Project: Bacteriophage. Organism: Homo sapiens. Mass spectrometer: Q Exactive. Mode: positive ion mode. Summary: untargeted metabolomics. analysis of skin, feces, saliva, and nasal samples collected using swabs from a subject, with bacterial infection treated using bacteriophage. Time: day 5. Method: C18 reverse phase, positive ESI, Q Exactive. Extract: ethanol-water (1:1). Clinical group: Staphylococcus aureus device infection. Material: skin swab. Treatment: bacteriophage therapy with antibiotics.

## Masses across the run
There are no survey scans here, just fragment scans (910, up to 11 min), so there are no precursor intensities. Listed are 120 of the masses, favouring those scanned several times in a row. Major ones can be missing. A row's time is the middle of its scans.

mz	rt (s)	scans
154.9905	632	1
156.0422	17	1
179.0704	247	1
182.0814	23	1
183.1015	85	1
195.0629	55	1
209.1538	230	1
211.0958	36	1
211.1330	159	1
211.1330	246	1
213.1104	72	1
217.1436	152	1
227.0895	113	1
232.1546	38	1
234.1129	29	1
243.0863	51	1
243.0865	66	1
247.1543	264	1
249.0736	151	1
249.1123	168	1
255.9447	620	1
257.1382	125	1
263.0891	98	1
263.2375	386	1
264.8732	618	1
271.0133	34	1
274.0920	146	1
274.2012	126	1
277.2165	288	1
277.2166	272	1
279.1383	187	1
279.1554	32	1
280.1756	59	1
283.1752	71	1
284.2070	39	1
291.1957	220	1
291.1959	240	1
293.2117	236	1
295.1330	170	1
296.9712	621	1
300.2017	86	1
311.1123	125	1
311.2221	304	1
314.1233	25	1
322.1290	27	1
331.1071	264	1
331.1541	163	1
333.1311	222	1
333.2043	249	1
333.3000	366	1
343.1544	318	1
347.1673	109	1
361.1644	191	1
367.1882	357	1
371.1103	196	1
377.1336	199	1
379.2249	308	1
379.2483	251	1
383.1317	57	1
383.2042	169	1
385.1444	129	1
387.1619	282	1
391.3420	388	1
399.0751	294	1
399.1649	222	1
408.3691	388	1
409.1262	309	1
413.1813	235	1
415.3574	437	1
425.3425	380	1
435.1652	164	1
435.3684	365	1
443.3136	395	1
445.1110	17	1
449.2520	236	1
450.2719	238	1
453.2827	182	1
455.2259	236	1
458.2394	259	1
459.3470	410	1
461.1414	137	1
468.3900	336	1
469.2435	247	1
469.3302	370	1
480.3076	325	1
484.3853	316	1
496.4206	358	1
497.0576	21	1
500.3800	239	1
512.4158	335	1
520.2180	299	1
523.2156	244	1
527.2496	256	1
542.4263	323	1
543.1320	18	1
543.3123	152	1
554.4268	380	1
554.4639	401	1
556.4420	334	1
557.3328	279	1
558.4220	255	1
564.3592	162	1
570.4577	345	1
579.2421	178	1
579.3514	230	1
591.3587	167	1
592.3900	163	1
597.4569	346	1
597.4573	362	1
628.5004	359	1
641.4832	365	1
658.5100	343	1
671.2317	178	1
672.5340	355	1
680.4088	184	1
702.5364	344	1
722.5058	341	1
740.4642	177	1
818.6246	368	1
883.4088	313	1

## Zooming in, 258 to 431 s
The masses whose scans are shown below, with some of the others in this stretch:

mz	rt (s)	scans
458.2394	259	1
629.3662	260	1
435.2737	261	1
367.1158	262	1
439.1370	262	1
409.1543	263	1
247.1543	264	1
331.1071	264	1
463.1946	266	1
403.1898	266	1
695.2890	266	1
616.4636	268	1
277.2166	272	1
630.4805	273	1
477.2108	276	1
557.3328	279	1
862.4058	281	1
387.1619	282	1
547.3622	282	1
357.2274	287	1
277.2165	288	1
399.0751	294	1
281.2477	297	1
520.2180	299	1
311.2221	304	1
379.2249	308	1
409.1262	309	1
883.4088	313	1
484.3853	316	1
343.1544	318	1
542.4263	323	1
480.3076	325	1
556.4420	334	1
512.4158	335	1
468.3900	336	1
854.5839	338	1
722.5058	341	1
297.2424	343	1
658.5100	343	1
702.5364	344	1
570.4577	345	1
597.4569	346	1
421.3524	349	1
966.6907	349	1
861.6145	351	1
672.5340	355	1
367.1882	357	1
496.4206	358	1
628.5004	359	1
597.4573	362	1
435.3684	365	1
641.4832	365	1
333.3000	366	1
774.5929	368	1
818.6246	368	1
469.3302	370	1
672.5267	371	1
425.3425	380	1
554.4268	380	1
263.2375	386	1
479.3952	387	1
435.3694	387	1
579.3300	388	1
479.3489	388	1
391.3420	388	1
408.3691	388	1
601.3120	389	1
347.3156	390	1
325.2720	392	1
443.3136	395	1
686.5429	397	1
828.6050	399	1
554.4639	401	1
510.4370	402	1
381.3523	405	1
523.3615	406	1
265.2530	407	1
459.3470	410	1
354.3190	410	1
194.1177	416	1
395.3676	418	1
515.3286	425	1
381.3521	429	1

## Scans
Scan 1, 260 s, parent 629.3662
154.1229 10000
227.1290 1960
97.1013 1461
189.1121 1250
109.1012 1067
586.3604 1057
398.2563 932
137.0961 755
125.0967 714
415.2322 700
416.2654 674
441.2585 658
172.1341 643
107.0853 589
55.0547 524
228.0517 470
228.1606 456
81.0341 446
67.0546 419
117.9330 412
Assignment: C31H53N2O11+; most likely C31H52N2O11 as [M+H]+. No structure assigned. Estimated probability 0.79.
Peak assignments:
- 55.0547 C4H7+
- 67.0546 C5H7+
- 81.0341 C5H5O+
- 97.1013 C7H13+
- 107.0853 C8H11+
- 109.1012 C8H13+
- 125.0967 C8H13O+
- 137.0961 C9H13O+
- 154.1229 C9H16NO+
- 172.1341 C9H18NO2+
- 189.1121 C9H17O4+
- 227.1290 C12H19O4+
- 228.1606 C12H22NO3+
- 415.2322 C21H35O8+
- 416.2654 C21H38NO7+
- 441.2585 C22H37N2O7+
- 586.3604 C30H52NO10+ (loss of HNCO)

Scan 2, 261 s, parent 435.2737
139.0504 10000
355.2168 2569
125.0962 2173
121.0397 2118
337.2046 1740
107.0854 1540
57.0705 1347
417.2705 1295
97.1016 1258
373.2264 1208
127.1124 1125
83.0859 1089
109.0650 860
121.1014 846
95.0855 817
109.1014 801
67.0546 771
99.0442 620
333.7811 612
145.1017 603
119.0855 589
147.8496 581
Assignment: Small ions: 145.1017 C11H13+, 139.0504 C6H7N2O2+, 127.1124 C8H15O+, 125.0962 C8H13O+, 121.1014 C9H13+, 119.0855 C9H11+, 109.1014 C8H13+, 109.0650 C7H9O+, 107.0854 C8H11+, 99.0442 C5H7O2+, 97.1016 C7H13+, 95.0855 C7H11+, 83.0859 C6H11+, 67.0546 C5H7+, 57.0705 C4H9+.

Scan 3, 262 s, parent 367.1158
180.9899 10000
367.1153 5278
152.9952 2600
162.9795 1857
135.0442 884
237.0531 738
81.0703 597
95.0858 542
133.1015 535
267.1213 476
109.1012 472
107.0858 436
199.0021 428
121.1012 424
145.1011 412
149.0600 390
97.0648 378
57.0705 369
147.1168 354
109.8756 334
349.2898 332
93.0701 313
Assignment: Formula candidates: C14H24O9P+ 0.87. Assuming C14H24O9P+: assigned ions: 237.0531 C8H14O6P+, 180.9899 C4H6O6P+, 162.9795 C4H4O5P+, 152.9952 C3H6O5P+, 145.1011 C11H13+, 135.0442 C8H7O2+, 133.1015 C10H13+, 121.1012 C9H13+, 109.1012 C8H13+, 107.0858 C8H11+, 95.0858 C7H11+, 81.0703 C6H9+.

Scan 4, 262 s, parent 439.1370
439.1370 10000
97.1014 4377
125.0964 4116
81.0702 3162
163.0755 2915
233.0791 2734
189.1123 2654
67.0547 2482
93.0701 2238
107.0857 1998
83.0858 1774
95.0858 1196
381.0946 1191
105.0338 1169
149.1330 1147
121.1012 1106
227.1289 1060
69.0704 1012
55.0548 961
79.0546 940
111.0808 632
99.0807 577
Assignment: C22H24NaO8+; most likely C22H24O8 as [M+Na]+. No structure assigned. Estimated probability 0.85.
Peak assignments:
- 55.0548 C4H7+
- 67.0547 C5H7+
- 69.0704 C5H9+
- 79.0546 C6H7+
- 81.0702 C6H9+
- 83.0858 C6H11+
- 93.0701 C7H9+
- 95.0858 C7H11+
- 97.1014 C7H13+
- 99.0807 C6H11O+
- 105.0338 C7H5O+
- 107.0857 C8H11+
- 111.0808 C7H11O+
- 121.1012 C9H13+
- 125.0964 C8H13O+
- 149.1330 C11H17+
- 163.0755 C10H11O2+
- 189.1123 C9H17O4+
- 227.1289 C12H19O4+
- 233.0791 C11H14NaO4+
- 381.0946 C19H18NaO7+ (loss of C3H6O)
- 439.1370 precursor

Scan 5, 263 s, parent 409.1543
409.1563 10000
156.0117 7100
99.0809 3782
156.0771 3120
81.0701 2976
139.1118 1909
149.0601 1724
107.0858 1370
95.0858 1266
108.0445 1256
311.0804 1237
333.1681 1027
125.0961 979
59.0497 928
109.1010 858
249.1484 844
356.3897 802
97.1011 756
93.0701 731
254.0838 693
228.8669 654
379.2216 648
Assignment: [M+H]+ of C18H24N4O5S; a weak lead is CCCCCC(=O)Nc1ccc(S(=O)(=O)Nc2cc(OC)nc(OC)n2)cc1 or something close to it. Estimated probability 0.52. Likely class: Benzene and substituted derivatives.
Peak assignments:
- 59.0497 C3H7O+
- 81.0701 C6H9+
- 93.0701 C7H9+
- 95.0858 C7H11+
- 97.1011 C7H13+
- 99.0809 C6H11O+
- 107.0858 C8H11+
- 108.0445 C6H6NO+
- 109.1010 C8H13+
- 125.0961 C8H13O+
- 139.1118 C9H15O+
- 149.0601 C9H9O2+
- 156.0117 C6H6NO2S+
- 156.0771 C6H10N3O2+
- 249.1484 C15H21O3+
- 311.0804 C12H15N4O4S+ (loss of C6H10O)
- 333.1681 C17H23N3O4+•
- 409.1563 precursor
Chance of each structure for C18H24N4O5S [M+H]+:
- CCCCCC(=O)Nc1ccc(S(=O)(=O)Nc2cc(OC)nc(OC)n2)cc1 32%
- COc1cc(NS(=O)(=O)c2ccc(NC(=O)CCC(C)C)cc2)nc(OC)n1 (in silico) 4%
- something else 64%

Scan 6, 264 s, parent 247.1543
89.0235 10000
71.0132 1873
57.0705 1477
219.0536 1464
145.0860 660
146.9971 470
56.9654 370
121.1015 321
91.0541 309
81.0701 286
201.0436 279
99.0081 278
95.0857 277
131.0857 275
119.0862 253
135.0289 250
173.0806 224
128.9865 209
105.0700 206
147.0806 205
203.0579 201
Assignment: [M+H]+ of C12H22O5; best candidate, uncertain: dibutyl (s)-malate, CCCCOC(=O)CC(O)C(=O)OCCCC. Estimated probability 0.56. Likely class: Hydroxy acids and derivatives.
Peak assignments:
- 57.0705 C4H9+
- 71.0132 C3H3O2+
- 89.0235 C3H5O3+
- 145.0860 C7H13O3+
Chance of each structure for C12H22O5 [M+H]+:
- dibutyl (s)-malate, CCCCOC(=O)CC(O)C(=O)OCCCC 56%
- something else 44%

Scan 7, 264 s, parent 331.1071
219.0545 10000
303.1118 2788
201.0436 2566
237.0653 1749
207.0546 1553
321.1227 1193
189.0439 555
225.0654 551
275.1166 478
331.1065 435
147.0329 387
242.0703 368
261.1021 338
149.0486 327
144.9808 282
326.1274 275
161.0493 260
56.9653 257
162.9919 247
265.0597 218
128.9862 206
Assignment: Reads as metal adduct ion. Estimated probability 0.88.

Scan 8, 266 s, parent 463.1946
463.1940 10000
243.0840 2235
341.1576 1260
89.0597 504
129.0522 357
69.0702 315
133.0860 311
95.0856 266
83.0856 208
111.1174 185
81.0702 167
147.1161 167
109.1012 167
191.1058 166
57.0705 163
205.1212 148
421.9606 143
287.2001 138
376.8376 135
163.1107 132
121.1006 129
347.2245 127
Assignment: Tentative composition C22H32NaO9+. Estimated probability 0.76.
Peak assignments:
- 57.0705 C4H9+
- 69.0702 C5H9+
- 81.0702 C6H9+
- 83.0856 C6H11+
- 89.0597 C4H9O2+
- 95.0856 C7H11+
- 109.1012 C8H13+
- 111.1174 C8H15+
- 121.1006 C9H13+
- 129.0522 C4H10NaO3+
- 133.0860 C6H13O3+
- 147.1161 C11H15+
- 205.1212 C11H18NaO2+
- 243.0840 C9H16NaO6+
- 287.2001 C19H27O2+
- 341.1576 C15H26NaO7+
- 463.1940 precursor

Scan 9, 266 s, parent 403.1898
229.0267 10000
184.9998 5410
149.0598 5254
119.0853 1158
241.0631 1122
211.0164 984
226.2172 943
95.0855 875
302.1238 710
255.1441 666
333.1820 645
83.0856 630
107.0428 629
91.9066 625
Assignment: Small ions: 119.0853 C9H11+, 95.0855 C7H11+, 83.0856 C6H11+.

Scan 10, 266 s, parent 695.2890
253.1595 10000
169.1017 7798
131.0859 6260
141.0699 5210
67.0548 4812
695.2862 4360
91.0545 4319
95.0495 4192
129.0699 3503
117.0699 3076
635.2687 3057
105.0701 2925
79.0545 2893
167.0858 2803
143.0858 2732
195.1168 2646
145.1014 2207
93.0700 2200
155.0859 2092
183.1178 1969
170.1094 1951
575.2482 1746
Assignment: C32H48NaO15+; most likely C32H48O15 as [M+Na]+. No structure assigned. Another ion of the same compound would help confirm this. Estimated probability 0.76.
Peak assignments:
- 67.0548 C5H7+
- 79.0545 C6H7+
- 91.0545 C7H7+
- 93.0700 C7H9+
- 95.0495 C6H7O+
- 105.0701 C8H9+
- 117.0699 C9H9+
- 129.0699 C10H9+
- 131.0859 C10H11+
- 141.0699 C11H9+
- 143.0858 C11H11+
- 145.1014 C11H13+
- 155.0859 C12H11+
- 167.0858 C13H11+
- 169.1017 C13H13+
- 170.1094 C13H14+•
- 183.1178 C14H15+
- 195.1168 C15H15+
- 253.1595 C18H21O+
- 635.2687 C30H44NaO13+ (loss of C2H4O2)
- 695.2862 precursor

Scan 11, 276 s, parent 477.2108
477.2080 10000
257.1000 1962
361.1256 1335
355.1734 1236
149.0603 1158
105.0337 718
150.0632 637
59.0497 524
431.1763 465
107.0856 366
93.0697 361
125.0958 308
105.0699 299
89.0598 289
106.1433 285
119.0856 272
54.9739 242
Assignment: C23H34NaO9+; most likely C23H34O9 as [M+Na]+. No structure assigned. Estimated probability 0.93.
Peak assignments:
- 59.0497 C3H7O+
- 89.0598 C4H9O2+
- 93.0697 C7H9+
- 105.0337 C7H5O+
- 105.0699 C8H9+
- 107.0856 C8H11+
- 119.0856 C9H11+
- 125.0958 C8H13O+
- 149.0603 C9H9O2+
- 257.1000 C10H18NaO6+
- 355.1734 C16H28NaO7+
- 361.1256 C17H22NaO7+
- 477.2080 precursor

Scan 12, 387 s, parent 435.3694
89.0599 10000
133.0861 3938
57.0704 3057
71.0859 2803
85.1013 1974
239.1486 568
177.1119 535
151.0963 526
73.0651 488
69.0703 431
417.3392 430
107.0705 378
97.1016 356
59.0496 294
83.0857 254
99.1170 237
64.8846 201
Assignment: [M+H]+ of C24H50O6; a weak lead is CCCCCCCCCCCCCCOCCOCCOCCOCCOCCO or something close to it. Estimated probability 0.54. Likely class: Organooxygen compounds.
Peak assignments:
- 57.0704 C4H9+
- 69.0703 C5H9+
- 71.0859 C5H11+
- 73.0651 C4H9O+
- 85.1013 C6H13+
- 151.0963 C6H15O4+
- 239.1486 C10H23O6+

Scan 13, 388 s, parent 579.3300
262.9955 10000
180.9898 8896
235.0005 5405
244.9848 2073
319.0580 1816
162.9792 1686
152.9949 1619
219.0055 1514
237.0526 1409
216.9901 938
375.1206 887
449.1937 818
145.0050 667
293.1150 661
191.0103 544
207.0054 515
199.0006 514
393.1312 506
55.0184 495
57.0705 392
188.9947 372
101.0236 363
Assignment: C28H52O10P+; most likely C28H51O10P as [M+H]+. No structure assigned. Estimated probability 0.86.
Peak assignments:
- 55.0184 C3H3O+
- 145.0050 C5H6O3P+
- 152.9949 C3H6O5P+
- 162.9792 C4H4O5P+
- 180.9898 C4H6O6P+
- 191.0103 C6H8O5P+
- 199.0006 C4H8O7P+
- 207.0054 C6H8O6P+
- 216.9901 C7H6O6P+
- 219.0055 C7H8O6P+
- 235.0005 C7H8O7P+
- 237.0526 C8H14O6P+
- 244.9848 C8H6O7P+
- 262.9955 C8H8O8P+
- 293.1150 C12H22O6P+
- 393.1312 C16H26O9P+
- 449.1937 C20H34O9P+
Chance of each structure for C28H51O10P [M+H]+:
- CCCCOC(=O)CC(C(=O)OCCCC)P(=O)(OCCCC)C(CC(=O)OCCCC)C(=O)OCCCC (in silico) 18%
- something else 82%

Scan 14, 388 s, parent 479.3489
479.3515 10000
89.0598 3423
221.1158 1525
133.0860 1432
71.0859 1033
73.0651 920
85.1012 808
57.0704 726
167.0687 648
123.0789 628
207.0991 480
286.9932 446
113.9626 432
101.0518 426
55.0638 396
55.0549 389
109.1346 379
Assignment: Tentative composition C30H48NaO3+. Another ion of the same compound would help confirm this. Estimated probability 0.86.
Peak assignments:
- 55.0549 C4H7+
- 57.0704 C4H9+
- 71.0859 C5H11+
- 73.0651 C4H9O+
- 85.1012 C6H13+
- 123.0789 C6H12NaO+
- 167.0687 C7H12NaO3+
- 207.0991 C10H16NaO3+
- 221.1158 C11H18NaO3+
- 479.3515 precursor

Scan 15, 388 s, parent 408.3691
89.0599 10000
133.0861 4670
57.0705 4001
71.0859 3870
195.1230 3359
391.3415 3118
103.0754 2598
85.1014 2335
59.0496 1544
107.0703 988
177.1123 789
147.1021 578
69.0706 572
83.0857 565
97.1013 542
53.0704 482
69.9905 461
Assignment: [M+NH4]+ of C22H46O5; a weak lead is 2-[2-[2-(2-tetradecoxyethoxy)ethoxy]ethoxy]ethanol, CCCCCCCCCCCCCCOCCOCCOCCOCCO or something close to it. Estimated probability 0.68. Likely class: Organooxygen compounds.
Peak assignments:
- 57.0705 C4H9+
- 59.0496 C3H7O+
- 69.0706 C5H9+
- 71.0859 C5H11+
- 83.0857 C6H11+
- 85.1014 C6H13+
- 97.1013 C7H13+
- 103.0754 C5H11O2+
- 107.0703 C4H11O3+
- 147.1021 C7H15O3+
- 195.1230 C8H19O5+
- 391.3415 C22H47O5+ (loss of NH3)

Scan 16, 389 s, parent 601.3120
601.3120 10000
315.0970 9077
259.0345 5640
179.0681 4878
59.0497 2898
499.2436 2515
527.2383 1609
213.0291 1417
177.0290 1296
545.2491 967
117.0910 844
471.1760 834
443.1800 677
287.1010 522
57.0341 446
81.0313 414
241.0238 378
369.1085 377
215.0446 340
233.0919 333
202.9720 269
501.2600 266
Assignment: Appears at about the same time as scan 13, and together they fit one molecule, C28H51O10P, as [M+H]+ there and [M+Na]+ here. The ion is then C28H51NaO10P+.
Peak assignments:
- 57.0341 C3H5O+
- 59.0497 C3H7O+
- 81.0313 C3H6NaO+
- 117.0910 C6H13O2+
- 177.0290 C4H11NaO4P+
- 179.0681 C8H12NaO3+
- 213.0291 C7H11NaO4P+
- 241.0238 C8H11NaO5P+
- 259.0345 C8H13NaO6P+
- 315.0970 C12H21NaO6P+
- 369.1085 C15H23NaO7P+
- 443.1800 C19H33NaO8P+
- 471.1760 C20H33NaO9P+
- 499.2436 C23H41NaO8P+
- 527.2383 C24H41NaO9P+ (loss of C4H10O)
- 545.2491 C24H43NaO10P+ (loss of C4H8)
- 601.3120 precursor

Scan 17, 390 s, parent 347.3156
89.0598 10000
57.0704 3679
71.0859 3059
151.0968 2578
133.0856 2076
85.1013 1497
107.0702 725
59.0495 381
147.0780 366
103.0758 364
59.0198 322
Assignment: [M+H]+ of C20H42O4; probably 2-[2-(2-tetradecoxyethoxy)ethoxy]ethanol, CCCCCCCCCCCCCCOCCOCCOCCO or a near isomer. Estimated probability 0.71.
Peak assignments:
- 57.0704 C4H9+
- 71.0859 C5H11+
- 85.1013 C6H13+
- 107.0702 C4H11O3+
- 151.0968 C6H15O4+

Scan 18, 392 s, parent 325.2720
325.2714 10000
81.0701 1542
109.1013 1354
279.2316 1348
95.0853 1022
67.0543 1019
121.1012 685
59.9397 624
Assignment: C18H38NaO3+; most likely C18H38O3 as [M+Na]+. No structure assigned. Another ion of the same compound would help confirm this. Estimated probability 0.89.
Peak assignments:
- 67.0543 C5H7+
- 81.0701 C6H9+
- 95.0853 C7H11+
- 109.1013 C8H13+
- 121.1012 C9H13+
- 325.2714 precursor

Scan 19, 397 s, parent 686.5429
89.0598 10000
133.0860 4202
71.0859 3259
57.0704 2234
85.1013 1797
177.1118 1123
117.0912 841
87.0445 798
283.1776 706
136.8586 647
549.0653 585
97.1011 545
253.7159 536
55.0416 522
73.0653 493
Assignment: [M+NH4]+ of C35H72O11; a weak lead is CCCCCCCCCCCCCCCOCCOCCOCCOCCOCCOCCOCCOCCOCCOCCO or something close to it. Estimated probability 0.52.
Peak assignments:
- 57.0704 C4H9+
- 71.0859 C5H11+
- 73.0653 C4H9O+
- 85.1013 C6H13+
- 87.0445 C4H7O2+
- 89.0598 C4H9O2+
- 97.1011 C7H13+
- 117.0912 C6H13O2+
- 133.0860 C6H13O3+
- 177.1118 C8H17O4+
Chance of each structure for C35H72O11 [M+NH4]+:
- CCCCCCCCCCCCCCCOCCOCCOCCOCCOCCOCCOCCOCCOCCOCCO 40%
- something else 60%

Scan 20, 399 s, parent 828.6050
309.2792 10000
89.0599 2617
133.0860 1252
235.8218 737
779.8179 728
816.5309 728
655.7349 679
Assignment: [M+NH4]+ of C42H82O14; a weak lead is CCCCCCCCC=CCCCCCCCC(=O)OCCOCCOCCOCCOCCOCCOCCOCCOCCOCCOCCOCCO or something close to it. Estimated probability 0.64.
Peak assignments:
- 89.0599 C4H9O2+
- 133.0860 C6H13O3+
- 309.2792 C20H37O2+

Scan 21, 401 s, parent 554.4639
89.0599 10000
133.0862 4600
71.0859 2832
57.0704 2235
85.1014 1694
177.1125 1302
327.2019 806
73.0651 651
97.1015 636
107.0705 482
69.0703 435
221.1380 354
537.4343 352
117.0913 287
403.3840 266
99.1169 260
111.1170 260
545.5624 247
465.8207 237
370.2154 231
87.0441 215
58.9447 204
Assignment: [M+NH4]+ of C29H60O8; a weak lead is CCCCCCCCCCCCCCCOCCOCCOCCOCCOCCOCCOCCO or something close to it. Estimated probability 0.65.
Peak assignments:
- 57.0704 C4H9+
- 69.0703 C5H9+
- 71.0859 C5H11+
- 73.0651 C4H9O+
- 85.1014 C6H13+
- 97.1015 C7H13+
- 107.0705 C4H11O3+
- 327.2019 C14H31O8+

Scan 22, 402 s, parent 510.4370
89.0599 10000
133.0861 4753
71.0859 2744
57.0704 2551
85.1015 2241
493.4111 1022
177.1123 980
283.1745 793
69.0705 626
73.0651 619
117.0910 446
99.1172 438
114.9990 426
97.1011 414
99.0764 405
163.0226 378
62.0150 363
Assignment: [M+NH4]+ of C27H56O7; a weak lead is CCCCCCCCCCCCCCCOCCOCCOCCOCCOCCOCCO or something close to it. Estimated probability 0.65.
Peak assignments:
- 57.0704 C4H9+
- 69.0705 C5H9+
- 71.0859 C5H11+
- 73.0651 C4H9O+
- 85.1015 C6H13+
- 97.1011 C7H13+
- 99.1172 C7H15+
- 117.0910 C6H13O2+
- 283.1745 C12H27O7+
- 493.4111 C27H57O7+ (loss of NH3)

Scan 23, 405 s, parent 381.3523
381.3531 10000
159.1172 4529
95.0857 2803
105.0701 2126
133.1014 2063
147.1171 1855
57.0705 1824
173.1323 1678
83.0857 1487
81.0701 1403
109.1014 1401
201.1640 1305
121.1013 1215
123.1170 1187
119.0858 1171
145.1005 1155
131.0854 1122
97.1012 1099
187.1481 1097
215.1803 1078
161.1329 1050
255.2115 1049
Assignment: C28H45+; most likely C28H48O2 as [M+H-2H2O]+. No structure assigned. Estimated probability 0.81. Likely class: Steroids and steroid derivatives.
Peak assignments:
- 57.0705 C4H9+
- 81.0701 C6H9+
- 83.0857 C6H11+
- 95.0857 C7H11+
- 97.1012 C7H13+
- 105.0701 C8H9+
- 109.1014 C8H13+
- 119.0858 C9H11+
- 121.1013 C9H13+
- 123.1170 C9H15+
- 131.0854 C10H11+
- 133.1014 C10H13+
- 145.1005 C11H13+
- 147.1171 C11H15+
- 159.1172 C12H15+
- 161.1329 C12H17+
- 173.1323 C13H17+
- 187.1481 C14H19+
- 201.1640 C15H21+
- 215.1803 C16H23+
- 255.2115 C19H27+
- 381.3531 precursor

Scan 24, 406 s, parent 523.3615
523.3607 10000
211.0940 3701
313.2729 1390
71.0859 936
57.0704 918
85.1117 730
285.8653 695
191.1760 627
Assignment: Tentative composition C28H52NaO7+.
Peak assignments:
- 57.0704 C4H9+
- 71.0859 C5H11+
- 211.0940 C9H16NaO4+
- 313.2729 C19H37O3+
- 523.3607 precursor

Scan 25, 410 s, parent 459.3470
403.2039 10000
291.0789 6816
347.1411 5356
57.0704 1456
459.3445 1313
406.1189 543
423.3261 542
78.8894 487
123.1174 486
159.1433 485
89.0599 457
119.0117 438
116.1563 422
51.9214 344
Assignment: Composition C29H47O4+; not identified further. This scan alone may not settle the call. Much of the strong signal is not assigned to this ion.

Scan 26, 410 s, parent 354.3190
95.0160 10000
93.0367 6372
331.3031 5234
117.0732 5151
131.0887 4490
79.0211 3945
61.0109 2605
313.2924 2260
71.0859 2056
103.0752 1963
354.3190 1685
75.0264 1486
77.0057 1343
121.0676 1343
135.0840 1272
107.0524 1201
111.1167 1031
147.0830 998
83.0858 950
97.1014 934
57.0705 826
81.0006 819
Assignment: Small ions: 111.1167 C8H15+, 103.0752 C5H11O2+, 97.1014 C7H13+, 83.0858 C6H11+, 71.0859 C5H11+, 57.0705 C4H9+.

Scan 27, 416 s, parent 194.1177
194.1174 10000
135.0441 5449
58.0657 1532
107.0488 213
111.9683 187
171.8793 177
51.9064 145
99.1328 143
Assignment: C11H16NO2+; most likely C11H16NO2 as [M]+. No structure assigned. Estimated probability 0.88.
Peak assignments:
- 58.0657 C3H8N+
- 135.0441 C8H7O2+ (loss of C3H9N)
- 194.1174 precursor
Chance of each structure for C11H16NO2 [M]+:
- (4-carboxyphenyl)methyl-trimethylazanium, C[N+](C)(C)Cc1ccc(C(=O)O)cc1 52%
- (3-carboxyphenyl)methyl-trimethylazanium, C[N+](C)(C)Cc1cccc(C(=O)O)c1 6%
- something else 42%

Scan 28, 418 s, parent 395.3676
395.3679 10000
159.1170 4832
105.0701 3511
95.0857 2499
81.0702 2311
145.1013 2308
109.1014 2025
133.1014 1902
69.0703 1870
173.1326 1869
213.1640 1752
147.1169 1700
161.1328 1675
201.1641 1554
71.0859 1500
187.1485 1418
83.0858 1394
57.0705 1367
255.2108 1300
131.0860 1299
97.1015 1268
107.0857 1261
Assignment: C29H47+; most likely C29H50O2 as [M+H-2H2O]+. No structure assigned. Estimated probability 0.86.
Peak assignments:
- 57.0705 C4H9+
- 69.0703 C5H9+
- 71.0859 C5H11+
- 81.0702 C6H9+
- 83.0858 C6H11+
- 95.0857 C7H11+
- 97.1015 C7H13+
- 105.0701 C8H9+
- 107.0857 C8H11+
- 109.1014 C8H13+
- 131.0860 C10H11+
- 133.1014 C10H13+
- 145.1013 C11H13+
- 147.1169 C11H15+
- 159.1170 C12H15+
- 161.1328 C12H17+
- 173.1326 C13H17+
- 187.1485 C14H19+
- 201.1641 C15H21+
- 213.1640 C16H21+
- 255.2108 C19H27+
- 395.3679 precursor

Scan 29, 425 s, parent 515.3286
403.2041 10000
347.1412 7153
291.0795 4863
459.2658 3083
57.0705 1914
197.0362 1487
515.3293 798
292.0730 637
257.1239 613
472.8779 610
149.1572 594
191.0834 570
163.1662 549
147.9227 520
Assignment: C31H48O4P+; most likely C31H47O4P as [M+H]+. No structure assigned. Estimated probability 0.81.
Peak assignments:
- 57.0705 C4H9+
- 191.0834 C8H16O3P+
- 197.0362 C9H10O3P+
- 291.0795 C15H16O4P+
- 347.1412 C19H24O4P+
- 403.2041 C23H32O4P+
- 459.2658 C27H40O4P+ (loss of C4H8)
- 515.3293 precursor

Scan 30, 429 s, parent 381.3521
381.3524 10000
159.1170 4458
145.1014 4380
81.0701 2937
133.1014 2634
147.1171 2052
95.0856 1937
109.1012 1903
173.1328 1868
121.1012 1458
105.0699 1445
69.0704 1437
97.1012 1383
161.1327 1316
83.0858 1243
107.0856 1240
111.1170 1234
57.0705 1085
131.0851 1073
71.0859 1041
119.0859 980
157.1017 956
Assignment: C28H45+; most likely C28H48O2 as [M+H-2H2O]+. No structure assigned. Estimated probability 0.82.
Peak assignments:
- 57.0705 C4H9+
- 69.0704 C5H9+
- 71.0859 C5H11+
- 81.0701 C6H9+
- 83.0858 C6H11+
- 95.0856 C7H11+
- 97.1012 C7H13+
- 105.0699 C8H9+
- 107.0856 C8H11+
- 109.1012 C8H13+
- 111.1170 C8H15+
- 119.0859 C9H11+
- 121.1012 C9H13+
- 131.0851 C10H11+
- 133.1014 C10H13+
- 145.1014 C11H13+
- 147.1171 C11H15+
- 157.1017 C12H13+
- 159.1170 C12H15+
- 161.1327 C12H17+
- 173.1328 C13H17+
- 381.3524 precursor

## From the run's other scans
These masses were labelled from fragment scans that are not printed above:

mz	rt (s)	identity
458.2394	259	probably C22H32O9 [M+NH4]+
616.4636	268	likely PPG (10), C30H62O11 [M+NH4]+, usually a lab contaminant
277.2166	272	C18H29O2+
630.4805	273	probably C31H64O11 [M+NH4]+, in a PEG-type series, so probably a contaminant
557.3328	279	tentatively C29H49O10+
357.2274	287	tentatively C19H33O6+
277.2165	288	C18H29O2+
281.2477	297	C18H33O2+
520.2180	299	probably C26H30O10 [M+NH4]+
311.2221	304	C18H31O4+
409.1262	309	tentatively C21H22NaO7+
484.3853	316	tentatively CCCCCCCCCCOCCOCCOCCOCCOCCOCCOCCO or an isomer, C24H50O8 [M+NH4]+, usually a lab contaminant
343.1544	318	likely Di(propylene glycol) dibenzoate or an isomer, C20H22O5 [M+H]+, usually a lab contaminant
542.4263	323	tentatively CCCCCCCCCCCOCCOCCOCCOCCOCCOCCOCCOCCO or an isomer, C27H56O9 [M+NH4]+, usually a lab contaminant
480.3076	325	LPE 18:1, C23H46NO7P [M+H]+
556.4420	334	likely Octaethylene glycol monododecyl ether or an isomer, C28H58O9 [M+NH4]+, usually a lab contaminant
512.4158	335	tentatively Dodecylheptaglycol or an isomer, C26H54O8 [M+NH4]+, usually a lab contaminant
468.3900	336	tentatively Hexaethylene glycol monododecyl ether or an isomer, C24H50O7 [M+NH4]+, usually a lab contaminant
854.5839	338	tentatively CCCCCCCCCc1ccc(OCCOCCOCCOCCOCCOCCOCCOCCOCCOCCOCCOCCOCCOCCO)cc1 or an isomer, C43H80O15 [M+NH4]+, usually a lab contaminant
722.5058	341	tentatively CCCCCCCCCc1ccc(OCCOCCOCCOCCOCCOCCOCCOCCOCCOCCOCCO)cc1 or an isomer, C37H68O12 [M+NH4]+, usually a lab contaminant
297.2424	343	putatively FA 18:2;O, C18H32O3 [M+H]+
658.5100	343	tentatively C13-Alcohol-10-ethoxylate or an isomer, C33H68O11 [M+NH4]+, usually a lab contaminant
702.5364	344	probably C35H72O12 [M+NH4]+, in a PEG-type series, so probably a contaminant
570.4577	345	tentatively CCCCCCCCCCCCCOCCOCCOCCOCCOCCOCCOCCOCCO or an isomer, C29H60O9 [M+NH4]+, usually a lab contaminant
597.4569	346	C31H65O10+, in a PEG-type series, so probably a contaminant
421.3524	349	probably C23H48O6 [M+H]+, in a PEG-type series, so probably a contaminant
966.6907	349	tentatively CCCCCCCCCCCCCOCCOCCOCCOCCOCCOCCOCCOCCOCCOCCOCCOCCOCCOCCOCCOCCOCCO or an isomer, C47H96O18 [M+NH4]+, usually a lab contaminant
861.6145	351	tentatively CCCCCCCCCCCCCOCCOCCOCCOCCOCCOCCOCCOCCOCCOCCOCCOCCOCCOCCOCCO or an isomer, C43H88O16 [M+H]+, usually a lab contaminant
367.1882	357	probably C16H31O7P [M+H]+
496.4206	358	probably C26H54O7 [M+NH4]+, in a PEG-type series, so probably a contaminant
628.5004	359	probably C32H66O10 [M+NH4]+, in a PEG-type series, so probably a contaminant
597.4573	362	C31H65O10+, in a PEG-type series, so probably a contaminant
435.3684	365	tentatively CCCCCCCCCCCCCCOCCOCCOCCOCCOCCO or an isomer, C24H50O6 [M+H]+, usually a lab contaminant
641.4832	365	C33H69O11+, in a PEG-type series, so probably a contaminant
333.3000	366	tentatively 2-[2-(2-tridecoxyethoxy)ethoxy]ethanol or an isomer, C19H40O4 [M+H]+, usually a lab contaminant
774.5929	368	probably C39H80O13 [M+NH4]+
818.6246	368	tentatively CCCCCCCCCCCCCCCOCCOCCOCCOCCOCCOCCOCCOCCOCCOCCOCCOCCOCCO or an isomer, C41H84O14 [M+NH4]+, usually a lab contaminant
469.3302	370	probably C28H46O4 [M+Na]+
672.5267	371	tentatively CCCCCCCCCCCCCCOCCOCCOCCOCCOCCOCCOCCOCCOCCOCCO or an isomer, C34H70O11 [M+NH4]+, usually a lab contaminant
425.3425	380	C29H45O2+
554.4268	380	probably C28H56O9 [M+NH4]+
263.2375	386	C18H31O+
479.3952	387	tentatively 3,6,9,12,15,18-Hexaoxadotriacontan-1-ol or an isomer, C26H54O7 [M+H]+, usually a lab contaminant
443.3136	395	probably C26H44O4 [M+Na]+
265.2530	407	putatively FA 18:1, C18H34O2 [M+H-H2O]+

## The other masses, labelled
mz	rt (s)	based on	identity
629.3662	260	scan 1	probably C31H52N2O11 [M+H]+
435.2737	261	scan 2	unknown
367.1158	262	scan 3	unknown
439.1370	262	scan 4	probably C22H24O8 [M+Na]+
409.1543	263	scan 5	tentatively CCCCCC(=O)Nc1ccc(S(=O)(=O)Nc2cc(OC)nc(OC)n2)cc1 or an isomer, C18H24N4O5S [M+H]+
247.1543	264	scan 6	tentatively dibutyl (s)-malate, C12H22O5 [M+H]+, usually a lab contaminant
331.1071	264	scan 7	probably a metal adduct ion
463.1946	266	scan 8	tentatively C22H32NaO9+
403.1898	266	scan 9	unknown
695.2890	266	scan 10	probably C32H48O15 [M+Na]+
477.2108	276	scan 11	probably C23H34O9 [M+Na]+
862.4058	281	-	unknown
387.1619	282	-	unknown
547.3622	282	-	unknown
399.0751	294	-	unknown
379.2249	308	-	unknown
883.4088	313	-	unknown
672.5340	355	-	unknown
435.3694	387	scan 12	tentatively CCCCCCCCCCCCCCOCCOCCOCCOCCOCCO or an isomer, C24H50O6 [M+H]+, usually a lab contaminant
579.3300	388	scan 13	probably C28H51O10P [M+H]+
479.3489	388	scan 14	tentatively C30H48NaO3+
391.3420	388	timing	probably [M+H]+ of the molecule that gives 408.3691 (C22H46O5), usually a lab contaminant
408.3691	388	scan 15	tentatively 2-[2-[2-(2-tetradecoxyethoxy)ethoxy]ethoxy]ethanol or an isomer, C22H46O5 [M+NH4]+, usually a lab contaminant
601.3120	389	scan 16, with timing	probably [M+Na]+ of the molecule that gives 579.3300 (C28H51O10P)
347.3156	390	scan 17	likely 2-[2-(2-tetradecoxyethoxy)ethoxy]ethanol or an isomer, C20H42O4 [M+H]+, usually a lab contaminant
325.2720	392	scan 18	probably C18H38O3 [M+Na]+
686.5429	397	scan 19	tentatively CCCCCCCCCCCCCCCOCCOCCOCCOCCOCCOCCOCCOCCOCCOCCO or an isomer, C35H72O11 [M+NH4]+, usually a lab contaminant
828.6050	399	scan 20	tentatively CCCCCCCCC=CCCCCCCCC(=O)OCCOCCOCCOCCOCCOCCOCCOCCOCCOCCOCCOCCO or an isomer, C42H82O14 [M+NH4]+, usually a lab contaminant
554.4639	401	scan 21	tentatively CCCCCCCCCCCCCCCOCCOCCOCCOCCOCCOCCOCCO or an isomer, C29H60O8 [M+NH4]+, usually a lab contaminant
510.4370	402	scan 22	tentatively CCCCCCCCCCCCCCCOCCOCCOCCOCCOCCOCCO or an isomer, C27H56O7 [M+NH4]+, usually a lab contaminant
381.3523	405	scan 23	probably C28H48O2 [M+H-2H2O]+
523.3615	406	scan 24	tentatively C28H52NaO7+
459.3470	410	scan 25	probably C29H47O4+ (the spectrum may be mixed)
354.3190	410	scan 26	unknown
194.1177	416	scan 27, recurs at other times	probably C11H16NO2 [M]+ (perhaps background, or a peak's tail)
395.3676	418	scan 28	probably C29H50O2 [M+H-2H2O]+
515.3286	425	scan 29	probably C31H47O4P [M+H]+
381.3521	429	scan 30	probably C28H48O2 [M+H-2H2O]+

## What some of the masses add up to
- At 388 s, 2 masses probably come from one molecule, C28H51O10P: 579.3300 [M+H]+ and 601.3120 [M+Na]+.
- At 388 s, 2 masses probably come from one molecule, tentatively 2-[2-[2-(2-tetradecoxyethoxy)ethoxy]ethoxy]ethanol or an isomer (C22H46O5), usually a lab contaminant: 408.3691 [M+NH4]+ and 391.3420 [M+H]+.